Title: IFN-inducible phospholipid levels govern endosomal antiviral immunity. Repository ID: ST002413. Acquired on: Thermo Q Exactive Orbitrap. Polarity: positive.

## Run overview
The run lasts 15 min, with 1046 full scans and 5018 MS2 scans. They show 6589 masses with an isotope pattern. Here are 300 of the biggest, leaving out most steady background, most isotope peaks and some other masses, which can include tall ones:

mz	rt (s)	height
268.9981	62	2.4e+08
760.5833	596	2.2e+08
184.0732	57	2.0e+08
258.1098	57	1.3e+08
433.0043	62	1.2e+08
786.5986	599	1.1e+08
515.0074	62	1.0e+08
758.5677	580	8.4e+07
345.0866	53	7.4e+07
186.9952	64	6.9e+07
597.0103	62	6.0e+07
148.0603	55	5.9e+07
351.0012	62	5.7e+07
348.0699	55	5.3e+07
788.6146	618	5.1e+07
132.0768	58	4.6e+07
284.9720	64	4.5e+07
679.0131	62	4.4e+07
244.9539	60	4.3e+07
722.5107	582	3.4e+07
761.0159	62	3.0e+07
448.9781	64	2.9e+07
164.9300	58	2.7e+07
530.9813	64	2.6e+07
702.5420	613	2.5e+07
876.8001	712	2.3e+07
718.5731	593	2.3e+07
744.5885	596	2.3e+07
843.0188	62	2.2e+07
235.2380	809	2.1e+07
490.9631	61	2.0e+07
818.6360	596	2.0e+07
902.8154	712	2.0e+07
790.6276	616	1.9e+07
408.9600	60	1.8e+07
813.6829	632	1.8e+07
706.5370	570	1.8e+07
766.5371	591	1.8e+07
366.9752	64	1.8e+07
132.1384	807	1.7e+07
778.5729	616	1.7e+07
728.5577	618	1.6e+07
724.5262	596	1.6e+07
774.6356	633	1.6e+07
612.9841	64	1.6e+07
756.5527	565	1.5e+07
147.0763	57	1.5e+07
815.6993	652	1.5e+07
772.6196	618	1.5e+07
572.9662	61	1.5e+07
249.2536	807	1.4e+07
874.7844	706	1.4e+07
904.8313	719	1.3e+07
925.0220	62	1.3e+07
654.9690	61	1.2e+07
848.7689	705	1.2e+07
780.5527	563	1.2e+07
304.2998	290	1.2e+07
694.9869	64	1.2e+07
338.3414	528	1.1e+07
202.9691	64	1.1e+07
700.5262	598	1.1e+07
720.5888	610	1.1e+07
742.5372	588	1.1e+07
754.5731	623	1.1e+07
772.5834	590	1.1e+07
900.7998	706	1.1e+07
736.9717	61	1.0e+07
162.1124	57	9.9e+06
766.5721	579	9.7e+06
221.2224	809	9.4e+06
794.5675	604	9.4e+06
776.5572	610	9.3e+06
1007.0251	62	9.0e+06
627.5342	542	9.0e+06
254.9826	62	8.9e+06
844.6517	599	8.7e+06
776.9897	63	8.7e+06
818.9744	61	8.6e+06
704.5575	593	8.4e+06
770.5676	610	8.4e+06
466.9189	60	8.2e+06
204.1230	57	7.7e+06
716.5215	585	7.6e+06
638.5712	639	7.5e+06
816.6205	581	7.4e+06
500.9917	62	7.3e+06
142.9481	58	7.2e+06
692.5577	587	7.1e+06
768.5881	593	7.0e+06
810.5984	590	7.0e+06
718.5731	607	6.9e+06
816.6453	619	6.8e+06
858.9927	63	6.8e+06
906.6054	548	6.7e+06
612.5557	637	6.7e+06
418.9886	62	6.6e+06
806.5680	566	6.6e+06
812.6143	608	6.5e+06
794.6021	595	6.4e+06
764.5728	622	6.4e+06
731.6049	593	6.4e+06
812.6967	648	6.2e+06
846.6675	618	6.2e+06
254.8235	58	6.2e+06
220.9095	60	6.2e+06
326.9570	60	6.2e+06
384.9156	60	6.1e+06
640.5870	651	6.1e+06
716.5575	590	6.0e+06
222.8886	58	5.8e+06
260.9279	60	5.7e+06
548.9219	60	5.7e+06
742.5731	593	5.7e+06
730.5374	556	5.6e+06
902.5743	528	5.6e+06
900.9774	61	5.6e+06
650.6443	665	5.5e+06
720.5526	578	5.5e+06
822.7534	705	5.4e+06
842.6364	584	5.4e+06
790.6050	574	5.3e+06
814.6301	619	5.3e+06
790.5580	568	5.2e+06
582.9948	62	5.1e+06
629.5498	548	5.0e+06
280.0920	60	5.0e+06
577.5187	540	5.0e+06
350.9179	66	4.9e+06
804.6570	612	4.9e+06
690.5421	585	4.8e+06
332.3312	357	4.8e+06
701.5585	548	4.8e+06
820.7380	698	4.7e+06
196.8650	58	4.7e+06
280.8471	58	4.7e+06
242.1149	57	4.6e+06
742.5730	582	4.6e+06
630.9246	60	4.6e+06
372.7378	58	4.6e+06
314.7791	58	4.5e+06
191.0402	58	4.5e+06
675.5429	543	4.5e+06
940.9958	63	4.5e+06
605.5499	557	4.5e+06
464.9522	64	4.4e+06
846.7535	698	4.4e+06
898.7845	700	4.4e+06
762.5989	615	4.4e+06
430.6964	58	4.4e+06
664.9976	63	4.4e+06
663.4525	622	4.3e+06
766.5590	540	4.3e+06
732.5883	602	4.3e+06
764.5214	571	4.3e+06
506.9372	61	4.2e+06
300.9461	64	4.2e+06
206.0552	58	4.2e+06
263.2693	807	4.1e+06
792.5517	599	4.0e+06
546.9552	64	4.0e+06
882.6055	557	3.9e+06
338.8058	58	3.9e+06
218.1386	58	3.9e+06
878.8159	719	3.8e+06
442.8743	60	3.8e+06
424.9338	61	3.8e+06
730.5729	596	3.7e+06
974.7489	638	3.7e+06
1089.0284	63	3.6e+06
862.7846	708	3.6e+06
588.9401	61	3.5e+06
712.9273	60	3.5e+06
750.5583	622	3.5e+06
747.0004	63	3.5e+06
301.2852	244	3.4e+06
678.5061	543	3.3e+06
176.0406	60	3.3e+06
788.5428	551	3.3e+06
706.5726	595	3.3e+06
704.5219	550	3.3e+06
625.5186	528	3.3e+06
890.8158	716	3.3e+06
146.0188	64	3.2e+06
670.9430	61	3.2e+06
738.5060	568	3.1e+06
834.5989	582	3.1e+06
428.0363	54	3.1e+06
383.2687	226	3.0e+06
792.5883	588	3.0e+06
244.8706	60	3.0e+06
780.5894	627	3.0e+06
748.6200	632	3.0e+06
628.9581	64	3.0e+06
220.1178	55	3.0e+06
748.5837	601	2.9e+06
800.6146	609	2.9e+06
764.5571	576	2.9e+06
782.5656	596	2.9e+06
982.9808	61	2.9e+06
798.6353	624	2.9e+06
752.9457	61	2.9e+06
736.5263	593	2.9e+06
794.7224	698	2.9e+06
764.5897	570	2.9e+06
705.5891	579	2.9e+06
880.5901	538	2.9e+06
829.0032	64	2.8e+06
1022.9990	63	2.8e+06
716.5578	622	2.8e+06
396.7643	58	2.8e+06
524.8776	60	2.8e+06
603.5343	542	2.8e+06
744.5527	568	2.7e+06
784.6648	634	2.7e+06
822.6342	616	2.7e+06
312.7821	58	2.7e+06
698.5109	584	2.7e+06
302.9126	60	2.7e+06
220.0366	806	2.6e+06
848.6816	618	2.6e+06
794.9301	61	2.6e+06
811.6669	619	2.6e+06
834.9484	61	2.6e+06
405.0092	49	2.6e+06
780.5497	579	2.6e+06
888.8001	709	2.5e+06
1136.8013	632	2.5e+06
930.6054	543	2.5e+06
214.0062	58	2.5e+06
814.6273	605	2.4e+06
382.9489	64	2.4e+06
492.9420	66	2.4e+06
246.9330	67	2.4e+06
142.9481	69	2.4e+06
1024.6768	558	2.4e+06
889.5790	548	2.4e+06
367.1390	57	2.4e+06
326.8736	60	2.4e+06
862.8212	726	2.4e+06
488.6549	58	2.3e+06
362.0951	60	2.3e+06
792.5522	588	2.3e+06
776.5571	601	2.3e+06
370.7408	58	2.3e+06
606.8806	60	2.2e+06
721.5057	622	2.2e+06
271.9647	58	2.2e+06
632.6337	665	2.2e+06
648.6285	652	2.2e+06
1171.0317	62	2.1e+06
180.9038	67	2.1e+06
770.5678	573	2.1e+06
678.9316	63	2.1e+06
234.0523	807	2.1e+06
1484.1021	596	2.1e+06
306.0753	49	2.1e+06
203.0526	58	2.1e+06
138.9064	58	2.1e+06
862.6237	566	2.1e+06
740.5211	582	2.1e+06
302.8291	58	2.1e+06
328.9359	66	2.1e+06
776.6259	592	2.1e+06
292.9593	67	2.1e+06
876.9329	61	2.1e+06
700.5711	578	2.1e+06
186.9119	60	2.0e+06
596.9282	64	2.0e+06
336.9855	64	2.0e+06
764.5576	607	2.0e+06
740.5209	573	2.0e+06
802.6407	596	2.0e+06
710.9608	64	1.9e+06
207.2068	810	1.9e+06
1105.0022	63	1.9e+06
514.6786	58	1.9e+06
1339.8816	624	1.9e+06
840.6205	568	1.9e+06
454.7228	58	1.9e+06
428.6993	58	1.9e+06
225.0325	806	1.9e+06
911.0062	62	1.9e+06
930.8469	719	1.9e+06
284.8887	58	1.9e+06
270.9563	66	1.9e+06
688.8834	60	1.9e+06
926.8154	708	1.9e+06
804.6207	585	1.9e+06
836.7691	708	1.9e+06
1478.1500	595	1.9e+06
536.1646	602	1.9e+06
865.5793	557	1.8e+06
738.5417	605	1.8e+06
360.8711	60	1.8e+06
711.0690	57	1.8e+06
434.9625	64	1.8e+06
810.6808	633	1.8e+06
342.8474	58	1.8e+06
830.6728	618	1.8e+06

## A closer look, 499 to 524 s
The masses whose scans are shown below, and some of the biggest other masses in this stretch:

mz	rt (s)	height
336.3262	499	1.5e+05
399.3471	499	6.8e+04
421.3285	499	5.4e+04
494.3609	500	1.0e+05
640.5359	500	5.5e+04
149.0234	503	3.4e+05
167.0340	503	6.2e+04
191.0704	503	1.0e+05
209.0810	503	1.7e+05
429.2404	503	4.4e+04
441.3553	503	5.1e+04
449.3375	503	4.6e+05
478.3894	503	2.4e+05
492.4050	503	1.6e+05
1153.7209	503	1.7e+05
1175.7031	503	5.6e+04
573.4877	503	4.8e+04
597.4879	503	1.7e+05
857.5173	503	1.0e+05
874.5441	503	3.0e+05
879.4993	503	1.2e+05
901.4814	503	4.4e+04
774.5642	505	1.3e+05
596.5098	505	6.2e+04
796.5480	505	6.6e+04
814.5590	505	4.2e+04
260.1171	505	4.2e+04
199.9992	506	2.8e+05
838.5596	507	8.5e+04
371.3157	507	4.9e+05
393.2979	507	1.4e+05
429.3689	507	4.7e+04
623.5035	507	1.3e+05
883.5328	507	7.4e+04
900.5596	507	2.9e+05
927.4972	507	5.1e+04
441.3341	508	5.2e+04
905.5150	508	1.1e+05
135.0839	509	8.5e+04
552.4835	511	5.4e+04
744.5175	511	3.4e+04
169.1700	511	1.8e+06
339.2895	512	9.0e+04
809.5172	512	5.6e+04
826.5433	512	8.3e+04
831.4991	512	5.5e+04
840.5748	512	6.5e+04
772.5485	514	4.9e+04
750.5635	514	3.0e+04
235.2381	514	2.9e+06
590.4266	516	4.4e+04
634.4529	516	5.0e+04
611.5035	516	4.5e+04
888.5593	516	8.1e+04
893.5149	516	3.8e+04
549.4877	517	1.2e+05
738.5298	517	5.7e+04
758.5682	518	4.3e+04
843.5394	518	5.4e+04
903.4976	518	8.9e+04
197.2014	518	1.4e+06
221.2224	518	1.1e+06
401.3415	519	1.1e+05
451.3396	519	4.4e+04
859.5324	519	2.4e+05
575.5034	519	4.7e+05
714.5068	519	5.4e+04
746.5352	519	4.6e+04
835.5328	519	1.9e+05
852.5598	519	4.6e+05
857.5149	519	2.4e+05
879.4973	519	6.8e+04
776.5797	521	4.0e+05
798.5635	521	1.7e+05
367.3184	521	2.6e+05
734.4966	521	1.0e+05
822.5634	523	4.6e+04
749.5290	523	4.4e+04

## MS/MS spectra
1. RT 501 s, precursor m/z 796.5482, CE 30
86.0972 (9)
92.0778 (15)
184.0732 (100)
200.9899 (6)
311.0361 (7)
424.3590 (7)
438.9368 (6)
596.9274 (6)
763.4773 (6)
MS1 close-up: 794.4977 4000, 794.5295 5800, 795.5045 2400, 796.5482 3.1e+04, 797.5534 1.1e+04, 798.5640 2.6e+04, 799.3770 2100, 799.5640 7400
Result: Tentative composition C42H80NNaO9P+. Likely class: Glycerophospholipids. This ion alone may not settle the call.

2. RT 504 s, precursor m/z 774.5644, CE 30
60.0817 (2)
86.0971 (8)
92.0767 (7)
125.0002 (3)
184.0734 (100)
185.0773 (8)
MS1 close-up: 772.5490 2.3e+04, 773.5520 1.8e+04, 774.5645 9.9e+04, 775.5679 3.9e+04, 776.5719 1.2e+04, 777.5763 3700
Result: Fragments: 184.0734 C5H15NO4P+, 86.0971 C5H12N+. The ion is C42H81NO9P+. Likely class: Glycerophospholipids.

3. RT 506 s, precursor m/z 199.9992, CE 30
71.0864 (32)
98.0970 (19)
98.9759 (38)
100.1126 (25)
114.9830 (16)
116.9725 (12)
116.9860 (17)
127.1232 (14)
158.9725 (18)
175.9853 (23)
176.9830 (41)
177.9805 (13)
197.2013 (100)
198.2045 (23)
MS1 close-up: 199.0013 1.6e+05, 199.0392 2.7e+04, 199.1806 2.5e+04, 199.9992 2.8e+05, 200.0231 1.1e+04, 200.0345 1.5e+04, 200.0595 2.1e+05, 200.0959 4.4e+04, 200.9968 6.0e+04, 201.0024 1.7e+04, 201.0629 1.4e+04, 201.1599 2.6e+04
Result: No annotation. The spectrum may be mixed.

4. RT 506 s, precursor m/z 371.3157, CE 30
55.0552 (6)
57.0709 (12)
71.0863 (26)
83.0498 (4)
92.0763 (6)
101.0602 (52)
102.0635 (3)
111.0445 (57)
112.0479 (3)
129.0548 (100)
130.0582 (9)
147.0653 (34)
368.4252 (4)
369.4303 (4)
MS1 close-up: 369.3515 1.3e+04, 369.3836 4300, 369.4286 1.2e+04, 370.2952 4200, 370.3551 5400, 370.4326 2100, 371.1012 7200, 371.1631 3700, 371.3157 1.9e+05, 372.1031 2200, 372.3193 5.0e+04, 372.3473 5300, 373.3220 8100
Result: Fragment formulas: 147.0653 C6H11O4+, 129.0548 C6H9O3+, 111.0445 C6H7O2+, 101.0602 C5H9O2+. [M+H]+ of Di(2-ethylhexyl) adipate (C22H42O4); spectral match. CCCCC(CC)COC(=O)CCCCC(=O)OCC(CC)CCCC Stereochemistry is not determined.

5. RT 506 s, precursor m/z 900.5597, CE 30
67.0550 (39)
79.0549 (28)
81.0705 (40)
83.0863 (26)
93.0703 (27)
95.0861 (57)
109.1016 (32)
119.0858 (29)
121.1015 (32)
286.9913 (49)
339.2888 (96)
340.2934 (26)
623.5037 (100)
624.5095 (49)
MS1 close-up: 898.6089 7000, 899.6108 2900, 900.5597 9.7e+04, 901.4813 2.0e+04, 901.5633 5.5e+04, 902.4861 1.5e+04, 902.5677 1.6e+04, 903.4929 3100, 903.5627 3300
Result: Tentative composition C47H83NO13P+. This ion alone may not settle the call.

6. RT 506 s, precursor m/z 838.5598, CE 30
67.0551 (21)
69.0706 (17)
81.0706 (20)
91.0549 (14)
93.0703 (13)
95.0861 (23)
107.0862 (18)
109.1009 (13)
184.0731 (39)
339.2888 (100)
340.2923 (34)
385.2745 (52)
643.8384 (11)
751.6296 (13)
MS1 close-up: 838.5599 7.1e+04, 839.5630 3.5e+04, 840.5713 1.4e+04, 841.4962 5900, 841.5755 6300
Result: Fragments: 184.0731 C5H15NO4P+, 95.0861 C7H11+. The ion is C46H81NO10P+. Likely class: Glycerophospholipids.

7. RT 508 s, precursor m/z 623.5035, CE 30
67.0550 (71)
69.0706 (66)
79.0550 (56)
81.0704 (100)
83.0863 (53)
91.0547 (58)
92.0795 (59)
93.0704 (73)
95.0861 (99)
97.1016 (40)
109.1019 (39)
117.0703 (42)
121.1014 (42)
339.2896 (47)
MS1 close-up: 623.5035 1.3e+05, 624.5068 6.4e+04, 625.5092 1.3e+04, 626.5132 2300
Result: Comes out with scan 5, which has this ion among its fragments, so it may be a piece broken off in the ion source. Going by this scan only: Assigned ions: 95.0861 C7H11+, 93.0704 C7H9+, 81.0704 C6H9+. Tentative composition C41H67O4+.

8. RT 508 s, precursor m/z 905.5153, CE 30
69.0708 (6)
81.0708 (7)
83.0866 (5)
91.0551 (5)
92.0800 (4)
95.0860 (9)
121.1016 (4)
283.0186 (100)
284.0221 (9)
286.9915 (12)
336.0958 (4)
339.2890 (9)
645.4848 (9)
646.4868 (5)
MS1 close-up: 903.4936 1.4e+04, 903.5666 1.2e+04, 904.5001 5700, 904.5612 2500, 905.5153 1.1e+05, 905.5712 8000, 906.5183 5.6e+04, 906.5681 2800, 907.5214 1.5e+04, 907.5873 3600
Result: Elutes with scan 5, and the two masses fit one molecule, C47H79O13P, as [M+NH4]+ there and [M+Na]+ here. That would make the ion C47H79NaO13P+.

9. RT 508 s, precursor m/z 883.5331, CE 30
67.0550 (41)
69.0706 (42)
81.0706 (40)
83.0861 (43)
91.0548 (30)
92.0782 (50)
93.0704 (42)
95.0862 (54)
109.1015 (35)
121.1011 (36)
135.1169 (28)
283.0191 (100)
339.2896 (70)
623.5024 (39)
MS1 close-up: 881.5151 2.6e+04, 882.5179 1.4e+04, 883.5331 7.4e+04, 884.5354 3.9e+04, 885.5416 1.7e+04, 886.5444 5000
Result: Appears at about the same time as scan 5, and the two masses fit one molecule, C47H79O13P, as [M+NH4]+ there and [M+H]+ here. So this ion is probably C47H80O13P+.

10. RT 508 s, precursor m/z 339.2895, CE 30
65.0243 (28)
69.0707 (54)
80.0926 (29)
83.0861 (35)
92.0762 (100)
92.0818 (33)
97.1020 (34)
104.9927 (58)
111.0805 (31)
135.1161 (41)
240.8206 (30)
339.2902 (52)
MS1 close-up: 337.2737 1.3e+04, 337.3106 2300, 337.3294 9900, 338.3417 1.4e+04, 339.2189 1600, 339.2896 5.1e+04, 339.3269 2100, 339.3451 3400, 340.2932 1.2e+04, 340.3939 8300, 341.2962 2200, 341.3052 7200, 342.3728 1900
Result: Assigned product ions: 111.0805 C7H11O+, 97.1020 C7H13+, 83.0861 C6H11+, 69.0707 C5H9+, 65.0243 CH5O3+. Tentative composition C21H39O3+.

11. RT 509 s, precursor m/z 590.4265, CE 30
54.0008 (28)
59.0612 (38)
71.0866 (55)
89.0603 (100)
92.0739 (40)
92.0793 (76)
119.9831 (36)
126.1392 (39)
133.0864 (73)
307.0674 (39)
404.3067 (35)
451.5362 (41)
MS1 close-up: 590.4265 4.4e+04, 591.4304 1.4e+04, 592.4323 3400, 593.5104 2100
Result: Tentatively CCCCCCCCCc1ccc(OCCOCCOCCOCCOCCOCCOCCOCCO)cc1 (C31H56O9, [M+NH4]+).

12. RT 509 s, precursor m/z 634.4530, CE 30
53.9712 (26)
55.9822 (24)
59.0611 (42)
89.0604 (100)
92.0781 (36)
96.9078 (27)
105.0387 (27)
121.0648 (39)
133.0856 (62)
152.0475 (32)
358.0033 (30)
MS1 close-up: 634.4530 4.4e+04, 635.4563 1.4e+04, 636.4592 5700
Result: Peaks explained: 133.0856 C6H13O3+, 121.0648 C8H9O+, 89.0604 C4H9O2+. Tentatively Nonoxynol-9, CCCCCCCCCc1ccc(OCCOCCOCCOCCOCCOCCOCCOCCOCCO)cc1 (C33H60O10, [M+NH4]+).
Possible structures for C33H60O10 [M+NH4]+ (probability):
Nonoxynol-9, CCCCCCCCCc1ccc(OCCOCCOCCOCCOCCOCCOCCOCCOCCO)cc1, p=0.66
none of these, p=0.34

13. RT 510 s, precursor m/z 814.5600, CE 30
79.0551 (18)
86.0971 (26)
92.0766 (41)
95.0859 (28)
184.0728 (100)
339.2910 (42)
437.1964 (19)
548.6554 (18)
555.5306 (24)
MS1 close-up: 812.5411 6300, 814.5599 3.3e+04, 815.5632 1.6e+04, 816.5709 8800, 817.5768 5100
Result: Fragments: 339.2910 C21H39O3+, 95.0859 C7H11+. Ion C44H81NO10P+, likely [M+H-H2O]+ of C44H82NO11P; structure open.
Possible structures (probability):
p-isopgf2-pc, CCCCCCCCCCCCCCCC(=O)OCC(COP(=O)([O-])OCC[N+](C)(C)C)OC(=O)CCCC=CCC1C(O)CC(O)C1C=CC(O)CCCCC as [M+H-H2O]+, p=0.20
CCCCCCCCCCCCCCC=COCC(COP(=O)([O-])OCC[N+](C)(C)C)OC(=O)CCCC=CCC1C(O)CC(=O)C1C=CC(O)CCCCC as [M+H]+, p=0.05
CCCCCCCCCCCCCCC=COC(COC(=O)CCCC=CCC1C(=O)CC(O)C1C=CC(O)CCCCC)COP(=O)([O-])OCC[N+](C)(C)C as [M+H]+, p=0.03
none of these, p=0.72

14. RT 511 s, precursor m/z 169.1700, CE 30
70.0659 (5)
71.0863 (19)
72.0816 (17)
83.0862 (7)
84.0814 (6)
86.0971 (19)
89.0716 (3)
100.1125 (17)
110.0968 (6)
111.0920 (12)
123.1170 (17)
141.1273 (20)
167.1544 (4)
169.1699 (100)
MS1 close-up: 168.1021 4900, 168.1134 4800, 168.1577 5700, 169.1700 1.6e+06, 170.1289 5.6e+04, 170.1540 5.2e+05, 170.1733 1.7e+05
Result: Fragments: 86.0971 C5H12N+, 71.0863 C5H11+. Tentative composition C10H21N2+.

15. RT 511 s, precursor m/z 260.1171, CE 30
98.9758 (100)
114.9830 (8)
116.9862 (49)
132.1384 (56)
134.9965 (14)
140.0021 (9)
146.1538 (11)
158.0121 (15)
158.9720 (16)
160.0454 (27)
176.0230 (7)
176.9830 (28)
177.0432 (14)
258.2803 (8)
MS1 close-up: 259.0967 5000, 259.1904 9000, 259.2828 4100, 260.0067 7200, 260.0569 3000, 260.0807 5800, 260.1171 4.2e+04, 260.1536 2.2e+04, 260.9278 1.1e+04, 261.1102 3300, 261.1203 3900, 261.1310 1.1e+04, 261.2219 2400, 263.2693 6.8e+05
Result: Small ions: 132.1384 C7H18NO+.

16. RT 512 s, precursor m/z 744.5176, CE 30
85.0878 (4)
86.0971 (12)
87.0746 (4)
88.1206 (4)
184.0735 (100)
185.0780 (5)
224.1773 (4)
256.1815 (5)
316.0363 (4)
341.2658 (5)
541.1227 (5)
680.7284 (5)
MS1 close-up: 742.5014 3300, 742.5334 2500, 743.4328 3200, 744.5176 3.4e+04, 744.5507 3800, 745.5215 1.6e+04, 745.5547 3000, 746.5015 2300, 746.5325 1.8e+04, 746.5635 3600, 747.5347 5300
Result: Peaks explained: 184.0735 C5H15NO4P+, 86.0971 C5H12N+. Tentatively the lipid PC 32:3;O (C40H74NO9P, [M+H]+).

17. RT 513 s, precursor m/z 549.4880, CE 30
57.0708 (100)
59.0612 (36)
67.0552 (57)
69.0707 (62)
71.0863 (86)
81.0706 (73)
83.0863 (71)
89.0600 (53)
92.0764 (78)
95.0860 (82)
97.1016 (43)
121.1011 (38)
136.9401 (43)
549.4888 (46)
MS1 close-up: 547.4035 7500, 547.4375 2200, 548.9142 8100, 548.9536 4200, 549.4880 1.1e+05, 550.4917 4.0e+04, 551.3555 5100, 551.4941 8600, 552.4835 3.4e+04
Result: Fragments: 71.0863 C5H11+, 57.0708 C4H9+. Ion C35H65O4+, likely [M+H-H2O]+ of C35H66O5; structure open. Likely class: Glycerolipids.

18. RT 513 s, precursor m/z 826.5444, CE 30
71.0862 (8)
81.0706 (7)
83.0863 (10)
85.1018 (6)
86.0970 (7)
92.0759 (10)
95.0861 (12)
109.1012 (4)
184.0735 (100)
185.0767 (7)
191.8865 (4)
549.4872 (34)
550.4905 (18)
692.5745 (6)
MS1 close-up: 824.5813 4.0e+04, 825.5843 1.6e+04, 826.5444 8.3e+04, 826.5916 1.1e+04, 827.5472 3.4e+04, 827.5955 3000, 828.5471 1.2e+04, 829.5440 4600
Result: The ion is C41H81NO13P+. This ion alone may not settle the call.

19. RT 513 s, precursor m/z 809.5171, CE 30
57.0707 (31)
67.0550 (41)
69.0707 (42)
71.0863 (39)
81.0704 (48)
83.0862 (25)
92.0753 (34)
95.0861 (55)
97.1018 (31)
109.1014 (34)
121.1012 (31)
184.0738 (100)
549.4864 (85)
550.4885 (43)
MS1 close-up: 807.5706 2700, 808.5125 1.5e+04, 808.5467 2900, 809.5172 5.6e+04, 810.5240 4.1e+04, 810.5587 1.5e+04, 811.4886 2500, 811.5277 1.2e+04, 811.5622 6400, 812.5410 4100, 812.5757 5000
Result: Small ions: 95.0861 C7H11+, 81.0704 C6H9+, 71.0863 C5H11+, 69.0707 C5H9+, 67.0550 C5H7+.

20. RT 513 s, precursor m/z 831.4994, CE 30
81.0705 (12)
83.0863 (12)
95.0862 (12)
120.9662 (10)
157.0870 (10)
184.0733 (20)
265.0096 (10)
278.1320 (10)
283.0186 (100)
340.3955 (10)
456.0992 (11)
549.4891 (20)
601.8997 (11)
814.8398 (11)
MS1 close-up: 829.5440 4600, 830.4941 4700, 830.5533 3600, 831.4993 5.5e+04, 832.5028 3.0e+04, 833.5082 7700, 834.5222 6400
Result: Assigned ions: 265.0096 C6H11NaO8P+, 157.0870 C8H13O3+, 95.0862 C7H11+, 83.0863 C6H11+, 81.0705 C6H9+. Tentative composition C41H77NaO13P+.

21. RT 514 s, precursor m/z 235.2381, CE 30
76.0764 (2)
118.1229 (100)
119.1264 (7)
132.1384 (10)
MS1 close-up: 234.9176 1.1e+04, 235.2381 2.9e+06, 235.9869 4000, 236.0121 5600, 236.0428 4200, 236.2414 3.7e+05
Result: Tentative composition C12H31N2O2+. This spectrum alone may not be enough to confirm it.

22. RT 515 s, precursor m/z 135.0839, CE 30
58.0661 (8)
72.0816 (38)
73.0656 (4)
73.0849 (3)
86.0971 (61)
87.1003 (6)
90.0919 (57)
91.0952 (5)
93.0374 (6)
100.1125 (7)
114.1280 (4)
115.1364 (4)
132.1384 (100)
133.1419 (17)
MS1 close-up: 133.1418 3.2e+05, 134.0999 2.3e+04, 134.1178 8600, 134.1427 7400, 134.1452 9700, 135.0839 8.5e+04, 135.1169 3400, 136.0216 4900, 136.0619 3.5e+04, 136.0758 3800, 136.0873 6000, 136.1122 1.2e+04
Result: Small ions: 72.0816 C4H10N+, 58.0661 C3H8N+.

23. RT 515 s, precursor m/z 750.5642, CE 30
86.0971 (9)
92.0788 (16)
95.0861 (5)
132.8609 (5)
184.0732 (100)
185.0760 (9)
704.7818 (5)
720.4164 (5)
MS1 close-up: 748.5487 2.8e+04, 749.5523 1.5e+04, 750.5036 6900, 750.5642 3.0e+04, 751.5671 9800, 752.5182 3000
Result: Fragment formulas: 184.0732 C5H15NO4P+, 95.0861 C7H11+, 86.0971 C5H12N+. Tentative composition C40H81NO9P+. Likely class: Glycerophospholipids.
Possible structures for C40H81NO9P [M]+ (probability):
CCCCCCCCCCCCCCCC(=O)OC(C(=O)CCCCCCCCCCCCCCC)C(COP(=O)(O)OCC[N+](C)(C)C)OO, p=0.12
none of these, p=0.88

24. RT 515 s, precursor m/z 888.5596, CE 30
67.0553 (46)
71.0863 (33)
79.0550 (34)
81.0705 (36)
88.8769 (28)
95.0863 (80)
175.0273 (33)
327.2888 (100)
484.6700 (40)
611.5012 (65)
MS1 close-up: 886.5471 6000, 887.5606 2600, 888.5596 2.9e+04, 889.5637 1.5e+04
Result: Tentative composition C46H83NO13P+. This ion alone may not settle the call.

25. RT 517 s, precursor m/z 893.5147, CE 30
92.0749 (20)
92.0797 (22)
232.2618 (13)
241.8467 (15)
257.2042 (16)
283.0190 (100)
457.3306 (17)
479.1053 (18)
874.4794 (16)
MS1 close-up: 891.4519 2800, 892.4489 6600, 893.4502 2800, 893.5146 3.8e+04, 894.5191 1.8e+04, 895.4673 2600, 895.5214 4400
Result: Ion C46H79NaO13P+, likely [M+Na]+ of C46H79O13P; structure open. Likely class: Glycerophospholipids.

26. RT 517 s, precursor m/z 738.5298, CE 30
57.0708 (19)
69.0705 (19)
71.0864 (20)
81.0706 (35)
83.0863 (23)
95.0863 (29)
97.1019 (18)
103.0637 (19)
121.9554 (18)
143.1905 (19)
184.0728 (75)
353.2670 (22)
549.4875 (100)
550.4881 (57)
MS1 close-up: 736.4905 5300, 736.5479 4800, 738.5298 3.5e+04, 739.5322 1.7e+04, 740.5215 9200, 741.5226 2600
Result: Fragments: 549.4875 C35H65O4+, 95.0863 C7H11+, 81.0706 C6H9+. Fragments are those of a phosphatidylglycerol (or its isomer BMP). Mass fits PG 32:1, C38H73O10P, as [M+NH4]+.

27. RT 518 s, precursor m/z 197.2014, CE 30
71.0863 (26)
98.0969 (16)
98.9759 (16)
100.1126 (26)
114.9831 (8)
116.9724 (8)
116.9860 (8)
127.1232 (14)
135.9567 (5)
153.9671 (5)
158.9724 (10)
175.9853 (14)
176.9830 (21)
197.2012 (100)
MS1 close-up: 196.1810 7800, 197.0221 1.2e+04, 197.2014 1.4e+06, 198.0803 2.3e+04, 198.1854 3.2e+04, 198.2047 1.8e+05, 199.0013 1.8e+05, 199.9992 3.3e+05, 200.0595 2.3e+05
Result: Tentative composition C12H25N2+. This spectrum alone may not be enough to confirm it.

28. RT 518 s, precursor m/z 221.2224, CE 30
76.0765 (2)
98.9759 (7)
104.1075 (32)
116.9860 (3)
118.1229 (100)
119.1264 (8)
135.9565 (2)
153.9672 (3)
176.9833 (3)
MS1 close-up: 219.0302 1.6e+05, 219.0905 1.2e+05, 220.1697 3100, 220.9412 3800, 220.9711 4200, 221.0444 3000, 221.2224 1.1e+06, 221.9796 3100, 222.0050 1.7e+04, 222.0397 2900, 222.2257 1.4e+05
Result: Small ions: 118.1229 C6H16NO+, 104.1075 C5H14NO+. Possible markers: 104.1075 (choline).

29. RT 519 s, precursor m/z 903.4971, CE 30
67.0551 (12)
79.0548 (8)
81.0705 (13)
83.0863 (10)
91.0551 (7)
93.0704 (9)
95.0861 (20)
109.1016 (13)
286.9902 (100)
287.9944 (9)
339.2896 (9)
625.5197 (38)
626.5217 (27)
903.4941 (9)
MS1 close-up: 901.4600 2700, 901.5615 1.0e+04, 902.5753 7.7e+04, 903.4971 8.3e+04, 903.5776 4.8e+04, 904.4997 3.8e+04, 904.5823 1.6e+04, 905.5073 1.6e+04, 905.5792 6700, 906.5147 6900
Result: Small ions: 109.1016 C8H13+, 95.0861 C7H11+, 83.0863 C6H11+, 81.0705 C6H9+, 67.0551 C5H7+.

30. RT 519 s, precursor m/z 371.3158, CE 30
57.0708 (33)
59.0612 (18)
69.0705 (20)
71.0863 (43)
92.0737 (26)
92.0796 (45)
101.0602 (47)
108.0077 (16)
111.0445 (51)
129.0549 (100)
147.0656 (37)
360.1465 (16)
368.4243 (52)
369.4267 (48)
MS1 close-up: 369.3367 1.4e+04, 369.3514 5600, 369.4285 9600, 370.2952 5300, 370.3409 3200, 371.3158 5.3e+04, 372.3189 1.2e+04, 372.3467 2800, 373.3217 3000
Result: Fragment formulas: 129.0549 C6H9O3+, 111.0445 C6H7O2+, 101.0602 C5H9O2+. Likely Di(2-ethylhexyl) adipate, CCCCC(CC)COC(=O)CCCCC(=O)OCC(CC)CCCC (C22H42O4, [M+H]+). Likely class: Fatty Acyls.
Possible structures for C22H42O4 [M+H]+ (probability):
Di(2-ethylhexyl) adipate, CCCCC(CC)COC(=O)CCCCC(=O)OCC(CC)CCCC, p=0.79
Dioctyl adipate, CCCCCCCCOC(=O)CCCCC(=O)OCCCCCCCC, p=0.05
none of these, p=0.16

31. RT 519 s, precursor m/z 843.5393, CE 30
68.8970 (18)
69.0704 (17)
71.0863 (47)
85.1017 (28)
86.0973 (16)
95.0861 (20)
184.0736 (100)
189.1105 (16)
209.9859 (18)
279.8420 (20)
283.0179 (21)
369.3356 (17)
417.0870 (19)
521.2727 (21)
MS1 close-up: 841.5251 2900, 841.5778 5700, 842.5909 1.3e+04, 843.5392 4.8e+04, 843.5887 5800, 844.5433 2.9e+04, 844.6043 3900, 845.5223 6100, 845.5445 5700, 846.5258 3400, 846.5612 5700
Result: Small ions: 95.0861 C7H11+, 86.0973 C5H12N+, 85.1017 C6H13+, 71.0863 C5H11+, 69.0704 C5H9+.

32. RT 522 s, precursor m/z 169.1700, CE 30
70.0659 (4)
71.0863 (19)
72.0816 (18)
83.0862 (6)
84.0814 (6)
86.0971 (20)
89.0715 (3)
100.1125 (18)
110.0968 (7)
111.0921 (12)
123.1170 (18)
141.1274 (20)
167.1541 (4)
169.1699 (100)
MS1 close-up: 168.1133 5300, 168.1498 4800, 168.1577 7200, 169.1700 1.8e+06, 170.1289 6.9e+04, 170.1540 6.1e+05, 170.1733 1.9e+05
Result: Fragment formulas: 123.1170 C9H15+, 111.0921 C6H11N2+, 100.1125 C6H14N+, 86.0971 C5H12N+, 72.0816 C4H10N+, 71.0863 C5H11+. Tentative composition C10H21N2+.

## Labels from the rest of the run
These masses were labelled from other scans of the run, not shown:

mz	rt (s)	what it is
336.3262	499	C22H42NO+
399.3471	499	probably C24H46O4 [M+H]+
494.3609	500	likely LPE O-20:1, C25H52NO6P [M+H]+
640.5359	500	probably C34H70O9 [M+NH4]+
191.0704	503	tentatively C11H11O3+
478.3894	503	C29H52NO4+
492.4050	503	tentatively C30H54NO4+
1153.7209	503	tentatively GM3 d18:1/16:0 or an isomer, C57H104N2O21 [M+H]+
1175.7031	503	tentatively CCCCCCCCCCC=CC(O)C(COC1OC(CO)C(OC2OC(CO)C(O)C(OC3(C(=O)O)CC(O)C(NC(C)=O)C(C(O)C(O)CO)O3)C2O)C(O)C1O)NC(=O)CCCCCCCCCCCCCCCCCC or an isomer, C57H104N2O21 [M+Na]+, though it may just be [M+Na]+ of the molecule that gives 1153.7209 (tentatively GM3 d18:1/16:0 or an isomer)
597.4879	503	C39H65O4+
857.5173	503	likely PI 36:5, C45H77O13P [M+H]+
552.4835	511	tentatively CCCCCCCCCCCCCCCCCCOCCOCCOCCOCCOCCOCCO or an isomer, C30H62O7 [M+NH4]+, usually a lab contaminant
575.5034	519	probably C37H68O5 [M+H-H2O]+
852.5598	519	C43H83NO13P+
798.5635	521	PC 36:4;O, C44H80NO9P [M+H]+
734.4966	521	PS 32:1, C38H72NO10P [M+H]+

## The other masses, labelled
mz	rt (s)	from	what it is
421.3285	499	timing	probably [M+Na]+ of the molecule that gives 399.3471 (C24H46O4)
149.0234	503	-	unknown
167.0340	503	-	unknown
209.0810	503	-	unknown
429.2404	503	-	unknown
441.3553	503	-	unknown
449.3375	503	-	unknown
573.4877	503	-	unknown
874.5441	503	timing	probably [M+NH4]+ of the molecule that gives 857.5173 (likely PI 36:5)
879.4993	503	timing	probably [M+Na]+ of the molecule that gives 857.5173 (likely PI 36:5)
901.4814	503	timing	probably [M+2Na-H]+ of the molecule that gives 857.5173 (likely PI 36:5)
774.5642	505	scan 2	C42H81NO9P+
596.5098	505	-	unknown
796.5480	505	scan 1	tentatively C42H80NNaO9P+
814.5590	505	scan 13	probably C44H82NO11P [M+H-H2O]+
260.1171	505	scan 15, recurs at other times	unknown (perhaps background, or a peak's tail)
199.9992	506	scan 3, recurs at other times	unknown (perhaps background, or a peak's tail)
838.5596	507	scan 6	C46H81NO10P+
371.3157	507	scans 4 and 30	putatively Di(2-ethylhexyl) adipate, C22H42O4 [M+H]+, usually a lab contaminant
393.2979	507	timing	probably [M+Na]+ of the molecule that gives 371.3157 (putatively Di(2-ethylhexyl) adipate), usually a lab contaminant
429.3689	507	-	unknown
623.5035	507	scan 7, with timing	C41H67O4+, probably an in-source fragment of the molecule that gives 900.5596 (tentatively C47H79O13P)
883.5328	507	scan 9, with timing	probably [M+H]+ of the molecule that gives 900.5596 (tentatively C47H79O13P)
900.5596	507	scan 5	tentatively C47H83NO13P+, which with 883.5328, 905.5150, 927.4972 and 623.5035 fits [M+NH4]+ of C47H79O13P
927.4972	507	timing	probably [M+2Na-H]+ of the molecule that gives 900.5596 (tentatively C47H79O13P)
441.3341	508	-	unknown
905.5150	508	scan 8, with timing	probably [M+Na]+ of the molecule that gives 900.5596 (tentatively C47H79O13P)
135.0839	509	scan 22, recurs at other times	unknown (perhaps background, or a peak's tail)
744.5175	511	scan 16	tentatively PC 32:3;O, C40H74NO9P [M+H]+
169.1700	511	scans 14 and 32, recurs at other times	tentatively C10H21N2+ (perhaps background, or a peak's tail)
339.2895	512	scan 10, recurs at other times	tentatively C21H39O3+ (perhaps background, or a peak's tail)
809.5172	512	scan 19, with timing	probably [M+H]+ of the molecule that gives 831.4991 (tentatively C41H77O13P)
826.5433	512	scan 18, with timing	probably [M+NH4]+ of the molecule that gives 831.4991 (tentatively C41H77O13P)
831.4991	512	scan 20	tentatively C41H77NaO13P+, which with 809.5172 and 826.5433 fits [M+Na]+ of C41H77O13P
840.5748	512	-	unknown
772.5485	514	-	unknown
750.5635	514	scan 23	tentatively C40H81NO9P+
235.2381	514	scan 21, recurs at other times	tentatively C12H31N2O2+ (perhaps background, or a peak's tail)
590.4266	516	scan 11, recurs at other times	tentatively CCCCCCCCCc1ccc(OCCOCCOCCOCCOCCOCCOCCOCCO)cc1, C31H56O9 [M+NH4]+, usually a lab contaminant (perhaps background, or a peak's tail)
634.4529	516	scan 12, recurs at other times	tentatively Nonoxynol-9, C33H60O10 [M+NH4]+, usually a lab contaminant (perhaps background, or a peak's tail)
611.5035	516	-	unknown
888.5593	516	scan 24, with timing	probably [M+NH4]+ of the molecule that gives 893.5149 (C46H79O13P)
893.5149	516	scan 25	probably C46H79O13P [M+Na]+
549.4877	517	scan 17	probably C35H66O5 [M+H-H2O]+
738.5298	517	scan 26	PG 32:1 or its isomer BMP, C38H73O10P [M+NH4]+
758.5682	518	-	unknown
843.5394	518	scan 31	unknown
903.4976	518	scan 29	unknown
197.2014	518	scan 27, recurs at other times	tentatively C12H25N2+ (perhaps background, or a peak's tail)
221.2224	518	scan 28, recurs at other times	unknown (perhaps background, or a peak's tail)
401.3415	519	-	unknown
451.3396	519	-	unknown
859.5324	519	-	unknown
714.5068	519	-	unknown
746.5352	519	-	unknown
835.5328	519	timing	probably [M+H]+ of the molecule that gives 852.5598 (C43H79O13P)
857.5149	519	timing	probably [M+Na]+ of the molecule that gives 852.5598 (C43H79O13P)
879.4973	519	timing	probably [M+2Na-H]+ of the molecule that gives 852.5598 (C43H79O13P)
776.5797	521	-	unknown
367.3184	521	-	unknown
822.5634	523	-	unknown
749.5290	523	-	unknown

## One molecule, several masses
- At 499 s, 2 masses probably come from one molecule, C24H46O4: 399.3471 [M+H]+ and 421.3285 [M+Na]+.
- At 503 s, 4 masses probably come from one molecule, likely PI 36:5 (C45H77O13P): 857.5173 [M+H]+, 879.4993 [M+Na]+, 874.5441 [M+NH4]+ and 901.4814 [M+2Na-H]+.
- At 507 s, 2 masses probably come from one molecule, putatively Di(2-ethylhexyl) adipate (C22H42O4), usually a lab contaminant: 371.3157 [M+H]+ and 393.2979 [M+Na]+.
- At 507 s, 5 masses probably come from one molecule, C47H79O13P: 900.5596 [M+NH4]+, 883.5328 [M+H]+, 905.5150 [M+Na]+, 927.4972 [M+2Na-H]+ and 623.5035 fragment.
- At 512 s, 3 masses probably come from one molecule, C41H77O13P: 831.4991 [M+Na]+, 809.5172 [M+H]+ and 826.5433 [M+NH4]+.
- At 516 s, 2 masses probably come from one molecule, C46H79O13P: 893.5149 [M+Na]+ and 888.5593 [M+NH4]+.
- At 519 s, 4 masses probably come from one molecule, C43H79O13P: 852.5598 [M+NH4]+, 835.5328 [M+H]+, 857.5149 [M+Na]+ and 879.4973 [M+2Na-H]+.